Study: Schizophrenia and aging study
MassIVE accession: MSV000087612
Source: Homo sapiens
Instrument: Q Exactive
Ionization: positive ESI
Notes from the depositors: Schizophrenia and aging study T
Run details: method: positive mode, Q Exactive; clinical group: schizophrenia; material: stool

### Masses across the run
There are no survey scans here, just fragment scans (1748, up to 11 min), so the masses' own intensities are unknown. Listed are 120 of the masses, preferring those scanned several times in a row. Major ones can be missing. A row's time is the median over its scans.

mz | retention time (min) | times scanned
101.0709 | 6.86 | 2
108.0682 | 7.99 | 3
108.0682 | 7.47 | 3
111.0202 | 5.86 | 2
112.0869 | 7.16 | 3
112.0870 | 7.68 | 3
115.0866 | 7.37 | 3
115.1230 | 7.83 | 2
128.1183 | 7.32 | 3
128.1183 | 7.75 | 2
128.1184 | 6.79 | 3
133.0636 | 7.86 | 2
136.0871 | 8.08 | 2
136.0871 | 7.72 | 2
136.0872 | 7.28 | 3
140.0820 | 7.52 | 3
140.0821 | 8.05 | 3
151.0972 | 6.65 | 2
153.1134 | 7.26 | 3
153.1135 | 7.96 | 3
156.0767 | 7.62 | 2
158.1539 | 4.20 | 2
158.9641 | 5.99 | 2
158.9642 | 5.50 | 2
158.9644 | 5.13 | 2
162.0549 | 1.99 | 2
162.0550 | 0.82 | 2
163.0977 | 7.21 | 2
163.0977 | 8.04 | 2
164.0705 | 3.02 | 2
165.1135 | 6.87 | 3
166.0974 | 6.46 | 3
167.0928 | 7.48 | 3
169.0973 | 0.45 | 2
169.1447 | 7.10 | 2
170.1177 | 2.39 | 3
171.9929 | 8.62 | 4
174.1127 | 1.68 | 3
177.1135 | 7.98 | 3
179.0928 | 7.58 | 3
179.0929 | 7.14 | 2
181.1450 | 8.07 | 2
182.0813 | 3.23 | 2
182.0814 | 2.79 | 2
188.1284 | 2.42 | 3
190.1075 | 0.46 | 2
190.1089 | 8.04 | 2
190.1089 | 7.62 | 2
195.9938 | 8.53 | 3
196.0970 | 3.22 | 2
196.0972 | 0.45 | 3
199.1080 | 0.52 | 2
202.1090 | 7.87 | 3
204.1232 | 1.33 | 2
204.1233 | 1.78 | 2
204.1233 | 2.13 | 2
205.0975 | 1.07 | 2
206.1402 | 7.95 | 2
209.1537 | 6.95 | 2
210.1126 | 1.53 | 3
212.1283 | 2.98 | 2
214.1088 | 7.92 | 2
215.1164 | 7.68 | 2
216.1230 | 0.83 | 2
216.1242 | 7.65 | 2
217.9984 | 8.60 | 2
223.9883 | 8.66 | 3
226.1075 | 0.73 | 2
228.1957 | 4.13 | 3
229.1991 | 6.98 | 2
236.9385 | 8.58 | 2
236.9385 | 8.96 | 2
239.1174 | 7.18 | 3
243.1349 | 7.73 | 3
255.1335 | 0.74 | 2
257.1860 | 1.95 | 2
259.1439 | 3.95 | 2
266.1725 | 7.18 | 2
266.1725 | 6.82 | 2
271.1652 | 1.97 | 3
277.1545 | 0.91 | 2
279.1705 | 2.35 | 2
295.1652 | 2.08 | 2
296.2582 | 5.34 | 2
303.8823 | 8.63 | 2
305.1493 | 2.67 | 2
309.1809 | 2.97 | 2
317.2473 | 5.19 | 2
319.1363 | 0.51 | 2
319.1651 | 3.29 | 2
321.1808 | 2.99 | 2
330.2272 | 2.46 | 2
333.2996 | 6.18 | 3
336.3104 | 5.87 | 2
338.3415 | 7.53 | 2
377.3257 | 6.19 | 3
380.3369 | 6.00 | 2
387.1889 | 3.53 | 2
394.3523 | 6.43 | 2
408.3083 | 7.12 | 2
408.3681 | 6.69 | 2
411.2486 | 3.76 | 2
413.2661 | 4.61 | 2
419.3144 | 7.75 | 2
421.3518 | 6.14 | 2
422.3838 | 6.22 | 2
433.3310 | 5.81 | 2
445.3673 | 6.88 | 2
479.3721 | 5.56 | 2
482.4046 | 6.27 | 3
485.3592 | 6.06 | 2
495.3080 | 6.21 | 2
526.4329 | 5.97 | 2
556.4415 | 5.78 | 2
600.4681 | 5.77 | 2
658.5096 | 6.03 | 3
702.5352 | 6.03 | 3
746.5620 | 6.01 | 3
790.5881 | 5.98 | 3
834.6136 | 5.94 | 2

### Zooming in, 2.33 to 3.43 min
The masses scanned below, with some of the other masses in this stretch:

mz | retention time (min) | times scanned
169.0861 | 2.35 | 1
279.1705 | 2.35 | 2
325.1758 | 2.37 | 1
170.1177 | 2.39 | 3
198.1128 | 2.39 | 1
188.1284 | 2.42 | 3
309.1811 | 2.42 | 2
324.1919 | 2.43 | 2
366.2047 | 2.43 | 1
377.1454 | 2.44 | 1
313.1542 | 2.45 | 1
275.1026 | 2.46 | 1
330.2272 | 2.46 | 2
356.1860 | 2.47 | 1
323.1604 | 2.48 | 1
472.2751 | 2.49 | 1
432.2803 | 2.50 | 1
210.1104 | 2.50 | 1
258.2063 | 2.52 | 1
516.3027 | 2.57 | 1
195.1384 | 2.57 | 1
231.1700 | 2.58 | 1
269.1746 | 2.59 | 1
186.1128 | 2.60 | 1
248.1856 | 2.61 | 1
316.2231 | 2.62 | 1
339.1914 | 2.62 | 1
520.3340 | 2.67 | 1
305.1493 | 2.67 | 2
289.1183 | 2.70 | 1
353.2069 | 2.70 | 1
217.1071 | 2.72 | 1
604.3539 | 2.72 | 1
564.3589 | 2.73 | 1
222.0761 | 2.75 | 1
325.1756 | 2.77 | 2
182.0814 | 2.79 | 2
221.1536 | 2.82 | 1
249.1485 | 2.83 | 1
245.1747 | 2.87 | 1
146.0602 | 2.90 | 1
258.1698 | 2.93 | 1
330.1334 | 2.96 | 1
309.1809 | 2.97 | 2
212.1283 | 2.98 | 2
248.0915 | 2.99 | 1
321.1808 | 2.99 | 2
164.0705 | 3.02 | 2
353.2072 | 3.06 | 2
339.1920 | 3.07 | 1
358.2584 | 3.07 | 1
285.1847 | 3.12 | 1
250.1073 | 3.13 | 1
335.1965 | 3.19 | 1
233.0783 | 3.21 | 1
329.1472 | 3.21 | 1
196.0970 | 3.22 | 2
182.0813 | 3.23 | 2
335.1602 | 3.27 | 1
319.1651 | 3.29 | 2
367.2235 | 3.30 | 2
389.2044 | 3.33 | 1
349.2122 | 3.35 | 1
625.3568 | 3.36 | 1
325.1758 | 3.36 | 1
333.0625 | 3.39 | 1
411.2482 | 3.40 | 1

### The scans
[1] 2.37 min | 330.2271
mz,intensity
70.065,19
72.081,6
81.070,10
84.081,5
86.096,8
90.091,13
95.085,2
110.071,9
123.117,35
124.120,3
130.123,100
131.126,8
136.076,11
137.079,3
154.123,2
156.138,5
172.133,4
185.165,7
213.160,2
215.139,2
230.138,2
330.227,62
Likely formula C17H31NO5 ([M+H]+, ion C17H32NO5+). (p = 0.94).
Annotated peaks: 70.065 = C4H8N+ | 72.081 = C4H10N+ | 81.070 = C6H9+ | 84.081 = C5H10N+ | 86.096 = C5H12N+ | 90.091 = C4H12NO+ | 123.117 = C9H15+ | 130.123 = C7H16NO+ | 136.076 = C8H10NO+ | 156.138 = C9H18NO+ | 172.133 = C9H18NO2+ | 330.227 = C17H32NO5+ (precursor)

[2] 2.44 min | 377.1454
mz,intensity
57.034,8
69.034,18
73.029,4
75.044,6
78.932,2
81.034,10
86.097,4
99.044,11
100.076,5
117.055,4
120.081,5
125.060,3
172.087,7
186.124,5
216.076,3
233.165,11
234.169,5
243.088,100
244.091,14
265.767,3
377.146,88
Level 3: C17H20N4O6 | [M+H]+ | Riboflavin or isomer | Cc1cc2nc3c(=O)[nH]c(=O)nc-3n(CC(O)C(O)C(O)CO)c2cc1C. Belongs to Organoheterocyclic compounds / Pteridines and derivatives.
Annotated peaks: 57.034 = C3H5O+ | 69.034 = C4H5O+ | 73.029 = C3H5O2+ | 75.044 = C3H7O2+ | 81.034 = C5H5O+ | 99.044 = C5H7O2+ | 117.055 = C5H9O3+ | 172.087 = C10H10N3+ | 216.076 = C11H10N3O2+ | 243.088 = C12H11N4O2+ | 377.146 = C17H21N4O6+ (precursor)

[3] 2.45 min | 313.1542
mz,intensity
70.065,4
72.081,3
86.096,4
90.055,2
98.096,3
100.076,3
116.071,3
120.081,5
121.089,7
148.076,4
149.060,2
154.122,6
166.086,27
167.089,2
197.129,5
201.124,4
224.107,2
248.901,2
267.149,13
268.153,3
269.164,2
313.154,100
Likely formula C18H20N2O3 ([M+H]+, ion C18H21N2O3+). (p = 0.94). Likely class: Carboxylic acids and derivatives.
Annotated peaks: 70.065 = C4H8N+ | 72.081 = C4H10N+ | 86.096 = C5H12N+ | 90.055 = C3H8NO2+ | 98.096 = C6H12N+ | 100.076 = C5H10NO+ | 116.071 = C5H10NO2+ | 120.081 = C8H10N+ | 121.089 = C8H11N+• | 148.076 = C9H10NO+ | 149.060 = C9H9O2+ | 154.122 = C9H16NO+ | 166.086 = C9H12NO2+ | 197.129 = C10H17N2O2+ | 224.107 = C15H14NO+ loss of C3H7NO2 | 267.149 = C17H19N2O+ loss of CH2O2 | 269.164 = C17H21N2O+ loss of CO2 | 313.154 = C18H21N2O3+ (precursor)
Chance of each structure for C18H20N2O3 [M+H]+: Phe-Phe, NC(Cc1ccccc1)C(=O)NC(Cc1ccccc1)C(=O)O (0.22) | not listed (0.78)

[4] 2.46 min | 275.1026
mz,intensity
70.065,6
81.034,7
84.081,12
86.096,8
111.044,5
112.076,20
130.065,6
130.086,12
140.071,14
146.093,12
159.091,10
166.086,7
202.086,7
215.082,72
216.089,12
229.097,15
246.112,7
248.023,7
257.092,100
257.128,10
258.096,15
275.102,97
Likely formula C14H14N2O4 ([M+H]+, ion C14H15N2O4+). (p = 0.89).
Annotated peaks: 70.065 = C4H8N+ | 81.034 = C5H5O+ | 84.081 = C5H10N+ | 111.044 = C6H7O2+ | 112.076 = C6H10NO+ | 130.065 = C9H8N+ | 140.071 = C7H10NO2+ | 159.091 = C10H11N2+ | 166.086 = C9H12NO2+ | 202.086 = C12H12NO2+ loss of C2H3NO2 | 215.082 = C12H11N2O2+ loss of C2H4O2 | 216.089 = C12H12N2O2+• | 229.097 = C13H13N2O2+ loss of CH2O2 | 257.092 = C14H13N2O3+ loss of H2O | 275.102 = C14H15N2O4+ (precursor)
Chance of each structure for C14H14N2O4 [M+H]+: O=C(O)CC1NC(C(=O)O)Cc2c1[nH]c1ccccc21 (in silico) (0.10) | CC1(C(=O)O)NC(C(=O)O)Cc2c1[nH]c1ccccc21 (0.08) | not listed (0.82)

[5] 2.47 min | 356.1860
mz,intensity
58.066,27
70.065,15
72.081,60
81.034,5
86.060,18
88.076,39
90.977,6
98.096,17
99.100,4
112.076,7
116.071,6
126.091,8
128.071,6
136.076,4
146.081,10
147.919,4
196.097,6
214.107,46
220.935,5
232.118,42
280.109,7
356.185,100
Composition C21H26NO4+; not identified further. (p = 0.93).
Annotated peaks: 58.066 = C3H8N+ | 70.065 = C4H8N+ | 72.081 = C4H10N+ | 81.034 = C5H5O+ | 86.060 = C4H8NO+ | 88.076 = C4H10NO+ | 98.096 = C6H12N+ | 112.076 = C6H10NO+ | 116.071 = C5H10NO2+ | 126.091 = C7H12NO+ | 128.071 = C6H10NO2+ | 136.076 = C8H10NO+ | 146.081 = C6H12NO3+ | 196.097 = C10H14NO3+ | 214.107 = C10H16NO4+ | 280.109 = C18H16O3+• | 356.185 = C21H26NO4+ (precursor)

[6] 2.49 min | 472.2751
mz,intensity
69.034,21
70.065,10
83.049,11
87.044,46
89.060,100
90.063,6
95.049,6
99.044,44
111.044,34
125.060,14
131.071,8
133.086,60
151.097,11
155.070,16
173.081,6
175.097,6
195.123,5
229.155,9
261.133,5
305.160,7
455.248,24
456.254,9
Composition C20H42NO11+; not identified further. (p = 0.97).
Annotated peaks: 69.034 = C4H5O+ | 83.049 = C5H7O+ | 87.044 = C4H7O2+ | 89.060 = C4H9O2+ | 95.049 = C6H7O+ | 99.044 = C5H7O2+ | 111.044 = C6H7O2+ | 125.060 = C7H9O2+ | 131.071 = C6H11O3+ | 133.086 = C6H13O3+ | 151.097 = C6H15O4+ | 155.070 = C8H11O3+ | 173.081 = C8H13O4+ | 175.097 = C8H15O4+ | 195.123 = C8H19O5+ | 455.248 = C20H39O11+ loss of NH3

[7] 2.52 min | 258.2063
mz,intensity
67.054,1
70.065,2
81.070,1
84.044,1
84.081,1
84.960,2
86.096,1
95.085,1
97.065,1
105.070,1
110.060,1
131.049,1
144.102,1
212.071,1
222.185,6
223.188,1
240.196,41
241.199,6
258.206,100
Likely formula C14H27NO3 ([M+H]+, ion C14H28NO3+). (p = 0.91).
Annotated peaks: 70.065 = C4H8N+ | 222.185 = C14H24NO+ loss of 2 H2O | 240.196 = C14H26NO2+ loss of H2O | 258.206 = C14H28NO3+ (precursor)
Chance of each structure for C14H27NO3 [M+H]+: CC1NC(CCCCCCCC(=O)O)CCC1O (0.21) | not listed (0.79)

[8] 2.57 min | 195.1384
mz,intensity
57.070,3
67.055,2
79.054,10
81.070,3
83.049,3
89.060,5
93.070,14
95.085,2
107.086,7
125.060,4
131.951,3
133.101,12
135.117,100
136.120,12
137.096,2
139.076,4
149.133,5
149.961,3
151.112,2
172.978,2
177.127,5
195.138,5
Composition C12H19O2+; not identified further. (p = 1.00).
Annotated peaks: 79.054 = C6H7+ | 93.070 = C7H9+ | 107.086 = C8H11+ loss of C4H8O2 | 125.060 = C7H9O2+ loss of C5H10 | 133.101 = C10H13+ loss of C2H6O2 | 135.117 = C10H15+ loss of C2H4O2 | 139.076 = C8H11O2+ loss of C4H8 | 149.133 = C11H17+ loss of CH2O2 | 177.127 = C12H17O+ loss of H2O | 195.138 = C12H19O2+ (precursor)

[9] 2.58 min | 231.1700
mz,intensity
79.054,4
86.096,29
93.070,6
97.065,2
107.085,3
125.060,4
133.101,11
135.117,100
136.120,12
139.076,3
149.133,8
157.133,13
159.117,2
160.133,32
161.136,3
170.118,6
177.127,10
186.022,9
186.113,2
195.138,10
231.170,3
Likely formula C11H22N2O3 ([M+H]+, ion C11H23N2O3+). (p = 0.97). Likely class: Carboxylic acids and derivatives.
Annotated peaks: 86.096 = C5H12N+ | 93.070 = C7H9+ | 133.101 = C10H13+ | 135.117 = C10H15+ | 157.133 = C8H17N2O+ loss of C3H6O2 | 160.133 = C8H18NO2+ loss of C3H5NO | 170.118 = C9H16NO2+ loss of C2H7NO | 231.170 = C11H23N2O3+ (precursor)

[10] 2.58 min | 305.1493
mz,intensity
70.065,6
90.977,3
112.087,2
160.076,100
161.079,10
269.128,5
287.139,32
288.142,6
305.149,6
Composition C16H21N2O4+; not identified further. (p = 1.00). Likely class: Indoles and derivatives.
Annotated peaks: 70.065 = C4H8N+ | 160.076 = C10H10NO+ | 269.128 = C16H17N2O2+ loss of 2 H2O | 287.139 = C16H19N2O3+ loss of H2O | 305.149 = C16H21N2O4+ (precursor)

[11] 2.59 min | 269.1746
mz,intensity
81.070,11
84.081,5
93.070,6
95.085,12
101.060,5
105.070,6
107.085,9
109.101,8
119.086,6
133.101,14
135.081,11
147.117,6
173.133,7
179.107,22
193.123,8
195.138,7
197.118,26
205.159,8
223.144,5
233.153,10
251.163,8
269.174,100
Level 4: C15H25O4+.
Annotated peaks: 81.070 = C6H9+ | 93.070 = C7H9+ | 95.085 = C7H11+ | 101.060 = C5H9O2+ | 105.070 = C8H9+ | 107.085 = C8H11+ | 109.101 = C8H13+ | 119.086 = C9H11+ | 133.101 = C10H13+ | 135.081 = C9H11O+ | 147.117 = C11H15+ | 173.133 = C13H17+ | 179.107 = C11H15O2+ loss of C4H10O2 | 193.123 = C12H17O2+ loss of C3H8O2 | 195.138 = C12H19O2+ loss of C3H6O2 | 197.118 = C11H17O3+ loss of C4H8O | 205.159 = C14H21O+ loss of CH2O2 + H2O | 233.153 = C15H21O2+ loss of 2 H2O | 251.163 = C15H23O3+ loss of H2O | 269.174 = C15H25O4+ (precursor)

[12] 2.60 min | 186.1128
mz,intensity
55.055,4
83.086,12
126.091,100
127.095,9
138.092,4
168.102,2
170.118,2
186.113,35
Composition C9H16NO3+; not identified further. (p = 0.99).
Annotated peaks: 55.055 = C4H7+ | 83.086 = C6H11+ | 126.091 = C7H12NO+ loss of C2H4O2 | 186.113 = C9H16NO3+ (precursor)

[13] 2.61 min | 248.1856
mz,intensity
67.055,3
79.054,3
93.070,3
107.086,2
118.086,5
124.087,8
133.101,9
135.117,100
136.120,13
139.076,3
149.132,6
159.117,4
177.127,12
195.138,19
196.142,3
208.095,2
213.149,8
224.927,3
Likely formula C12H22O4 ([M+NH4]+, ion C12H26NO4+). (p = 0.98).
Annotated peaks: 133.101 = C10H13+ | 135.117 = C10H15+ | 149.132 = C11H17+ | 177.127 = C12H17O+ | 195.138 = C12H19O2+ loss of 2 H2O + NH3 | 213.149 = C12H21O3+ loss of H2O + NH3

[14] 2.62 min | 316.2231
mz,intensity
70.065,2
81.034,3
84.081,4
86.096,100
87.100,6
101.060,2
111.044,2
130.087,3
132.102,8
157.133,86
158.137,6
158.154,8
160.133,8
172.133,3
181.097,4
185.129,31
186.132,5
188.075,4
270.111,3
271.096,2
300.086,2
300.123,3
Likely formula C15H29N3O4 ([M+H]+, ion C15H30N3O4+). (p = 0.97).
Annotated peaks: 86.096 = C5H12N+ | 132.102 = C6H14NO2+ | 157.133 = C8H17N2O+ | 158.154 = C9H20NO+ | 160.133 = C8H18NO2+ | 185.129 = C9H17N2O2+
Chance of each structure for C15H29N3O4 [M+H]+: Ala-Ile-Ile, CCC(C)C(NC(=O)C(NC(=O)C(C)N)C(C)CC)C(=O)O (0.08) | Ala-Ile-Leu, CCC(C)C(NC(=O)C(C)N)C(=O)NC(CC(C)C)C(=O)O (0.06) | Ala-Leu-Ile, CCC(C)C(NC(=O)C(CC(C)C)NC(=O)C(C)N)C(=O)O (0.05) | Ala-Leu-Leu, CC(C)CC(NC(=O)C(CC(C)C)NC(=O)C(C)N)C(=O)O (0.03) | not listed (0.78)

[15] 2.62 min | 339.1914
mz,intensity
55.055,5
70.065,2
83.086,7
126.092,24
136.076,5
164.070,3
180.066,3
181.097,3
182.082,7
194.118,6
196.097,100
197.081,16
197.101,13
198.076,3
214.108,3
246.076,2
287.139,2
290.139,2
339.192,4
Best ion formula, uncertain: C17H27N2O5+. Another ion of the same compound would help confirm this. (p = 0.66).
Annotated peaks: 55.055 = C4H7+ | 83.086 = C6H11+ | 126.092 = C7H12NO+ | 136.076 = C8H10NO+ | 182.082 = C9H12NO3+ | 194.118 = C11H16NO2+ | 196.097 = C10H14NO3+ | 197.081 = C10H13O4+ | 339.192 = C17H27N2O5+ (precursor)

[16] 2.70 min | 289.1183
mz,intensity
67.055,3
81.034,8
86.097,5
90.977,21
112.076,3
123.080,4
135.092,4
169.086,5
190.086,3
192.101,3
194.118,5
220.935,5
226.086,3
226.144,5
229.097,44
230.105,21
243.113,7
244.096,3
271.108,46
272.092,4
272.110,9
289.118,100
Likely formula C15H16N2O4 ([M+H]+, ion C15H17N2O4+). (p = 0.75).
Annotated peaks: 67.055 = C5H7+ | 81.034 = C5H5O+ | 86.097 = C5H12N+ | 112.076 = C6H10NO+ | 123.080 = C8H11O+ | 135.092 = C8H11N2+ | 169.086 = C9H13O3+ | 190.086 = C11H12NO2+ loss of C4H5NO2 | 192.101 = C11H14NO2+ loss of C4H3NO2 | 226.086 = C14H12NO2+ loss of CH5NO2 | 229.097 = C13H13N2O2+ loss of C2H4O2 | 230.105 = C13H14N2O2+• | 243.113 = C14H15N2O2+ loss of CH2O2 | 244.096 = C14H14NO3+ loss of CH3NO | 271.108 = C15H15N2O3+ loss of H2O | 272.092 = C15H14NO4+ loss of NH3 | 289.118 = C15H17N2O4+ (precursor)

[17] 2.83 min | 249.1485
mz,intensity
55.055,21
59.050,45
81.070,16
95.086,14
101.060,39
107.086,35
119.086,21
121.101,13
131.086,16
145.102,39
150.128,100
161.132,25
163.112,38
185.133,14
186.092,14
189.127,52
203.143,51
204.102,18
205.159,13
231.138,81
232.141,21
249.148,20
Composition C15H21O3+; not identified further. (p = 1.00).
Annotated peaks: 55.055 = C4H7+ | 59.050 = C3H7O+ | 81.070 = C6H9+ | 95.086 = C7H11+ | 101.060 = C5H9O2+ | 107.086 = C8H11+ | 119.086 = C9H11+ | 121.101 = C9H13+ | 131.086 = C10H11+ | 145.102 = C11H13+ | 161.132 = C12H17+ loss of C3H4O3 | 163.112 = C11H15O+ loss of C4H6O2 | 185.133 = C14H17+ loss of CH2O2 + H2O | 189.127 = C13H17O+ loss of C2H4O2 | 203.143 = C14H19O+ loss of CH2O2 | 205.159 = C14H21O+ loss of CO2 | 231.138 = C15H19O2+ loss of H2O | 249.148 = C15H21O3+ (precursor)

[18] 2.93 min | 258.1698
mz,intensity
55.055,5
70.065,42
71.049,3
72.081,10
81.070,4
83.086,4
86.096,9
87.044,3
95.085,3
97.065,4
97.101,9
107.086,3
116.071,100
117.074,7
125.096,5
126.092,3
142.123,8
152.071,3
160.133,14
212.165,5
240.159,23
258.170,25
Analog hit: 3-hydroxynonanoyl proline | CCCCCCC(O)CC(=O)N1CCCC1C(=O)O | [M+H]+ | delta -14.0157 | -CH2. Likely C13H23NO4, observed as [M+H]+. Treat the relationship as a lead only.
Annotated peaks: 55.055 = C4H7+ | 70.065 = C4H8N+ | 81.070 = C6H9+ | 83.086 = C6H11+ | 95.085 = C7H11+ | 97.065 = C6H9O+ | 97.101 = C7H13+ | 107.086 = C8H11+ | 116.071 = C5H10NO2+ | 125.096 = C8H13O+ | 212.165 = C12H22NO2+ loss of CH2O2 | 240.159 = C13H22NO3+ loss of H2O | 258.170 = C13H24NO4+ (precursor)

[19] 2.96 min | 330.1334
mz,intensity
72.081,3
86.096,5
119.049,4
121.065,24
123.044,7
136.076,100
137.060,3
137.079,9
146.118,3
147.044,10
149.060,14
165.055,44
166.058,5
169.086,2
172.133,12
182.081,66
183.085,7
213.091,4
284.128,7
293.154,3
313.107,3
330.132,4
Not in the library, but it fragments like a known compound (O=C(CCc1ccccc1)NC(Cc1ccc(O)cc1)C(=O)O) offset by +15.9949 = +O. Formula C18H19NO5, [M+H]+. Most simply an extra oxygen (hydroxylated or oxidized form), position undetermined. The link is tentative.
Annotated peaks: 119.049 = C8H7O+ | 121.065 = C8H9O+ | 123.044 = C7H7O2+ | 136.076 = C8H10NO+ | 147.044 = C9H7O2+ | 149.060 = C9H9O2+ | 165.055 = C9H9O3+ | 182.081 = C9H12NO3+ | 284.128 = C17H18NO3+ loss of CH2O2 | 330.132 = C18H20NO5+ (precursor)

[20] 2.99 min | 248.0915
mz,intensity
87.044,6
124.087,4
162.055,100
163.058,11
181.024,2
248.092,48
Formula C13H13NO4 ([M+H]+), rings plus double bonds: 8. No structure assigned.
Annotated peaks: 87.044 = C4H7O2+ | 162.055 = C9H8NO2+ loss of C4H6O2 | 248.092 = C13H14NO4+ (precursor)

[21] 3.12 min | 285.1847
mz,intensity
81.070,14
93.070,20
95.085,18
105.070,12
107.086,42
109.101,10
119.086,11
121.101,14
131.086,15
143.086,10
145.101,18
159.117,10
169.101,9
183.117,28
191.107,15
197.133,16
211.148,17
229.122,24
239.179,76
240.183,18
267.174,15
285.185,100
Composition C19H25O2+; not identified further. (p = 1.00).
Annotated peaks: 81.070 = C6H9+ | 93.070 = C7H9+ | 95.085 = C7H11+ | 105.070 = C8H9+ | 107.086 = C8H11+ | 109.101 = C8H13+ | 119.086 = C9H11+ | 121.101 = C9H13+ | 131.086 = C10H11+ | 143.086 = C11H11+ | 145.101 = C11H13+ | 159.117 = C12H15+ | 169.101 = C13H13+ | 183.117 = C14H15+ | 191.107 = C12H15O2+ loss of C7H10 | 197.133 = C15H17+ loss of C4H8O2 | 211.148 = C16H19+ loss of C3H6O2 | 229.122 = C15H17O2+ loss of C4H8 | 239.179 = C18H23+ loss of CH2O2 | 267.174 = C19H23O+ loss of H2O | 285.185 = C19H25O2+ (precursor)

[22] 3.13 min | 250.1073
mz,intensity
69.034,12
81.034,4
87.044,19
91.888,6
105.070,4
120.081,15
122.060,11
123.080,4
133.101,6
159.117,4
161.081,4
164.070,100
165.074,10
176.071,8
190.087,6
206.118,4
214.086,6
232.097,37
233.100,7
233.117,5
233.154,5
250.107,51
Likely formula C13H15NO4 ([M+H]+, ion C13H16NO4+). (p = 0.86).
Annotated peaks: 69.034 = C4H5O+ | 87.044 = C4H7O2+ | 120.081 = C8H10N+ | 122.060 = C7H8NO+ | 133.101 = C10H13+ | 159.117 = C12H15+ loss of CHNO4 | 164.070 = C9H10NO2+ loss of C4H6O2 | 176.071 = C10H10NO2+ loss of C3H6O2 | 190.087 = C11H12NO2+ loss of C2H4O2 | 206.118 = C12H16NO2+ loss of CO2 | 214.086 = C13H12NO2+ loss of 2 H2O | 232.097 = C13H14NO3+ loss of H2O | 250.107 = C13H16NO4+ (precursor)
Chance of each structure for C13H15NO4 [M+H]+: 4-[(2-oxo-3,4-dihydro-1H-quinolin-7-yl)oxy]butanoic acid, O=C(O)CCCOc1ccc2c(c1)NC(=O)CC2 (0.44) | 4-[(2-oxo-3,4-dihydro-1H-quinolin-5-yl)oxy]butanoic acid, O=C(O)CCCOc1cccc2c1CCC(=O)N2 (0.04) | 4-[(2-oxo-3,4-dihydro-1H-quinolin-6-yl)oxy]butanoic acid, O=C(O)CCCOc1ccc2c(c1)CCC(=O)N2 (0.04) | not listed (0.48)

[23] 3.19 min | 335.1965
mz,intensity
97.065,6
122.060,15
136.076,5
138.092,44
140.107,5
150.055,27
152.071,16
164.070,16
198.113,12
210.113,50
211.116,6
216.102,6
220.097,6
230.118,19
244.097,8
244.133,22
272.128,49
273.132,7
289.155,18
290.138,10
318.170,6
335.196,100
Likely formula C18H26N2O4 ([M+H]+, ion C18H27N2O4+). (p = 0.84).
Annotated peaks: 97.065 = C6H9O+ | 122.060 = C7H8NO+ | 136.076 = C8H10NO+ | 138.092 = C8H12NO+ | 140.107 = C8H14NO+ | 150.055 = C8H8NO2+ | 152.071 = C8H10NO2+ | 164.070 = C9H10NO2+ | 198.113 = C10H16NO3+ | 210.113 = C11H16NO3+ | 216.102 = C13H14NO2+ | 220.097 = C12H14NO3+ | 230.118 = C14H16NO2+ | 244.133 = C15H18NO2+ loss of C3H9NO2 | 272.128 = C16H18NO3+ | 289.155 = C16H21N2O3+ loss of C2H6O | 290.138 = C16H20NO4+ loss of C2H7N | 318.170 = C18H24NO4+ loss of NH3 | 335.196 = C18H27N2O4+ (precursor)

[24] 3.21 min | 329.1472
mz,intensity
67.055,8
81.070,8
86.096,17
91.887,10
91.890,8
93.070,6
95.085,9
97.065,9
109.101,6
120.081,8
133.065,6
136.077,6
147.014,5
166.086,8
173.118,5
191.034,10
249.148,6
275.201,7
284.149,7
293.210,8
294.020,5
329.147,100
Composition C16H22N2NaO4+; not identified further. Another ion of the same compound would help confirm this. (p = 0.96).
Annotated peaks: 67.055 = C5H7+ | 81.070 = C6H9+ | 86.096 = C5H12N+ | 93.070 = C7H9+ | 95.085 = C7H11+ | 97.065 = C6H9O+ | 109.101 = C8H13+ | 120.081 = C8H10N+ | 133.065 = C9H9O+ | 136.077 = C8H10NO+ | 166.086 = C9H12NO2+ | 191.034 = C10H7O4+ | 249.148 = C15H21O3+ loss of CHN2NaO | 284.149 = C15H21N2NaO2+• | 329.147 = C16H22N2NaO4+ (precursor)

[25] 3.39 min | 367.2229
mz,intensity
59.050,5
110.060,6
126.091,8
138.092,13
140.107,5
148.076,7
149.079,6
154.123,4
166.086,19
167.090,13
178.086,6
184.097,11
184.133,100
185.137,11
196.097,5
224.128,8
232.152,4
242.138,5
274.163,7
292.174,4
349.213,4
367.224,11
Best ion formula, uncertain: C19H31N2O5+. Another ion of the same compound would help confirm this. (p = 0.54).
Annotated peaks: 59.050 = C3H7O+ | 110.060 = C6H8NO+ | 126.091 = C7H12NO+ | 138.092 = C8H12NO+ | 140.107 = C8H14NO+ | 148.076 = C9H10NO+ | 154.123 = C9H16NO+ | 166.086 = C9H12NO2+ | 178.086 = C10H12NO2+ | 184.097 = C9H14NO3+ | 184.133 = C10H18NO2+ | 196.097 = C10H14NO3+ | 224.128 = C12H18NO3+ | 242.138 = C12H20NO4+ | 349.213 = C19H29N2O4+ loss of H2O | 367.224 = C19H31N2O5+ (precursor)

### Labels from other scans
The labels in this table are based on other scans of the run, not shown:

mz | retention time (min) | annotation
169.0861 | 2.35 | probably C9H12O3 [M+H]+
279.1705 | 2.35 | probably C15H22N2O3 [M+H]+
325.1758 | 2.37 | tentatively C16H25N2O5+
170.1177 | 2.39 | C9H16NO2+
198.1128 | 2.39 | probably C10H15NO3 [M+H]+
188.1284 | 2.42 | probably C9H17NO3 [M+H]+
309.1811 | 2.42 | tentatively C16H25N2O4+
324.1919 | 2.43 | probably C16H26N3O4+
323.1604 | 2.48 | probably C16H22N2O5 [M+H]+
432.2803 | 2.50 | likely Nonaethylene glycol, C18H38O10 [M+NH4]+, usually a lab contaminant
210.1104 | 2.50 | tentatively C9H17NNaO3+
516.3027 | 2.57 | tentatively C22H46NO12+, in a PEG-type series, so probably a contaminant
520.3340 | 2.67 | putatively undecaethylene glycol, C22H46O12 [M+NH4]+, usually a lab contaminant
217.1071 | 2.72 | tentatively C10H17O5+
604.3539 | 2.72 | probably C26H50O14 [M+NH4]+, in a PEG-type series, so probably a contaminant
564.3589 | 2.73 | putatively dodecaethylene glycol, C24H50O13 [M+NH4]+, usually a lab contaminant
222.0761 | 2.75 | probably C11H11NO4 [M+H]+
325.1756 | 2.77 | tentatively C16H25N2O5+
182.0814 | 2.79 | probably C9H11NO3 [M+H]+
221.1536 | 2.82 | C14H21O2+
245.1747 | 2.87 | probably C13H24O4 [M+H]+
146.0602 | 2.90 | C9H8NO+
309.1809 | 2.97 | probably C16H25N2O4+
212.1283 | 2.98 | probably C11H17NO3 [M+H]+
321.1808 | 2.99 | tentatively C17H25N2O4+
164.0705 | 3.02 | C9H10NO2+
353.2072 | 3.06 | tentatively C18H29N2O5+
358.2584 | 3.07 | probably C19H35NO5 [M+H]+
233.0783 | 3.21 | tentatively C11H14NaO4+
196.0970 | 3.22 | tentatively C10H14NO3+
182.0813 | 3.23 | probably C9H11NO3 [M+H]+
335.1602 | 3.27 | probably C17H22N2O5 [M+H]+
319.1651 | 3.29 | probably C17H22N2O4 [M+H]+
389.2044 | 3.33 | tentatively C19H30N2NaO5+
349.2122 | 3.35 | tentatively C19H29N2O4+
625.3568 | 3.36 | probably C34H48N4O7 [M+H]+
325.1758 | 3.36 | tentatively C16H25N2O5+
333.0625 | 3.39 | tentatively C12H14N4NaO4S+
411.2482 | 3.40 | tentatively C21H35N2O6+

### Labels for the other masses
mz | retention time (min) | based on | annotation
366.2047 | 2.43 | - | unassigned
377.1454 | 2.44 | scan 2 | tentatively Riboflavin or an isomer, C17H20N4O6 [M+H]+
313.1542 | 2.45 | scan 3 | probably C18H20N2O3 [M+H]+
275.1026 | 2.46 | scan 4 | probably C14H14N2O4 [M+H]+
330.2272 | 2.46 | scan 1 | probably C17H31NO5 [M+H]+
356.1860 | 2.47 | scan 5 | C21H26NO4+
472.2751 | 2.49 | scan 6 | C20H42NO11+, in a PEG-type series, so probably a contaminant
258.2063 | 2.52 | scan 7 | probably C14H27NO3 [M+H]+
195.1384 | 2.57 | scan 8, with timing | probably [M+H-2H2O]+ of the molecule that gives 248.1856 (C12H22O4)
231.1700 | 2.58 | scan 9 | probably C11H22N2O3 [M+H]+
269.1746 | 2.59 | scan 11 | C15H25O4+
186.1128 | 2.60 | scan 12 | C9H16NO3+
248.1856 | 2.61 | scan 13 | probably C12H22O4 [M+NH4]+
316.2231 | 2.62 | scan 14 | probably C15H29N3O4 [M+H]+
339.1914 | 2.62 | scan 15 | tentatively C17H27N2O5+
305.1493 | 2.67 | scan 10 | C16H21N2O4+
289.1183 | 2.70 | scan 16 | probably C15H16N2O4 [M+H]+
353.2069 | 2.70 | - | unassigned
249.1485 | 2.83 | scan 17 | C15H21O3+
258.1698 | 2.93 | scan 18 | probably C13H23NO4 [M+H]+
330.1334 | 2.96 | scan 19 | probably C18H19NO5 [M+H]+
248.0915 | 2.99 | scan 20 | probably C13H13NO4 [M+H]+
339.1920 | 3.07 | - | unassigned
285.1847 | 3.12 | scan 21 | C19H25O2+
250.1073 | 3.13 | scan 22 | probably C13H15NO4 [M+H]+
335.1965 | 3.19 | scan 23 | probably C18H26N2O4 [M+H]+
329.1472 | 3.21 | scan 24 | probably C16H22N2NaO4+
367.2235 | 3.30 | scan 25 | tentatively C19H31N2O5+

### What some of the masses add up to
- At 2.61 min, 2 masses probably come from one molecule, C12H22O4: 248.1856 [M+NH4]+ and 195.1384 [M+H-2H2O]+.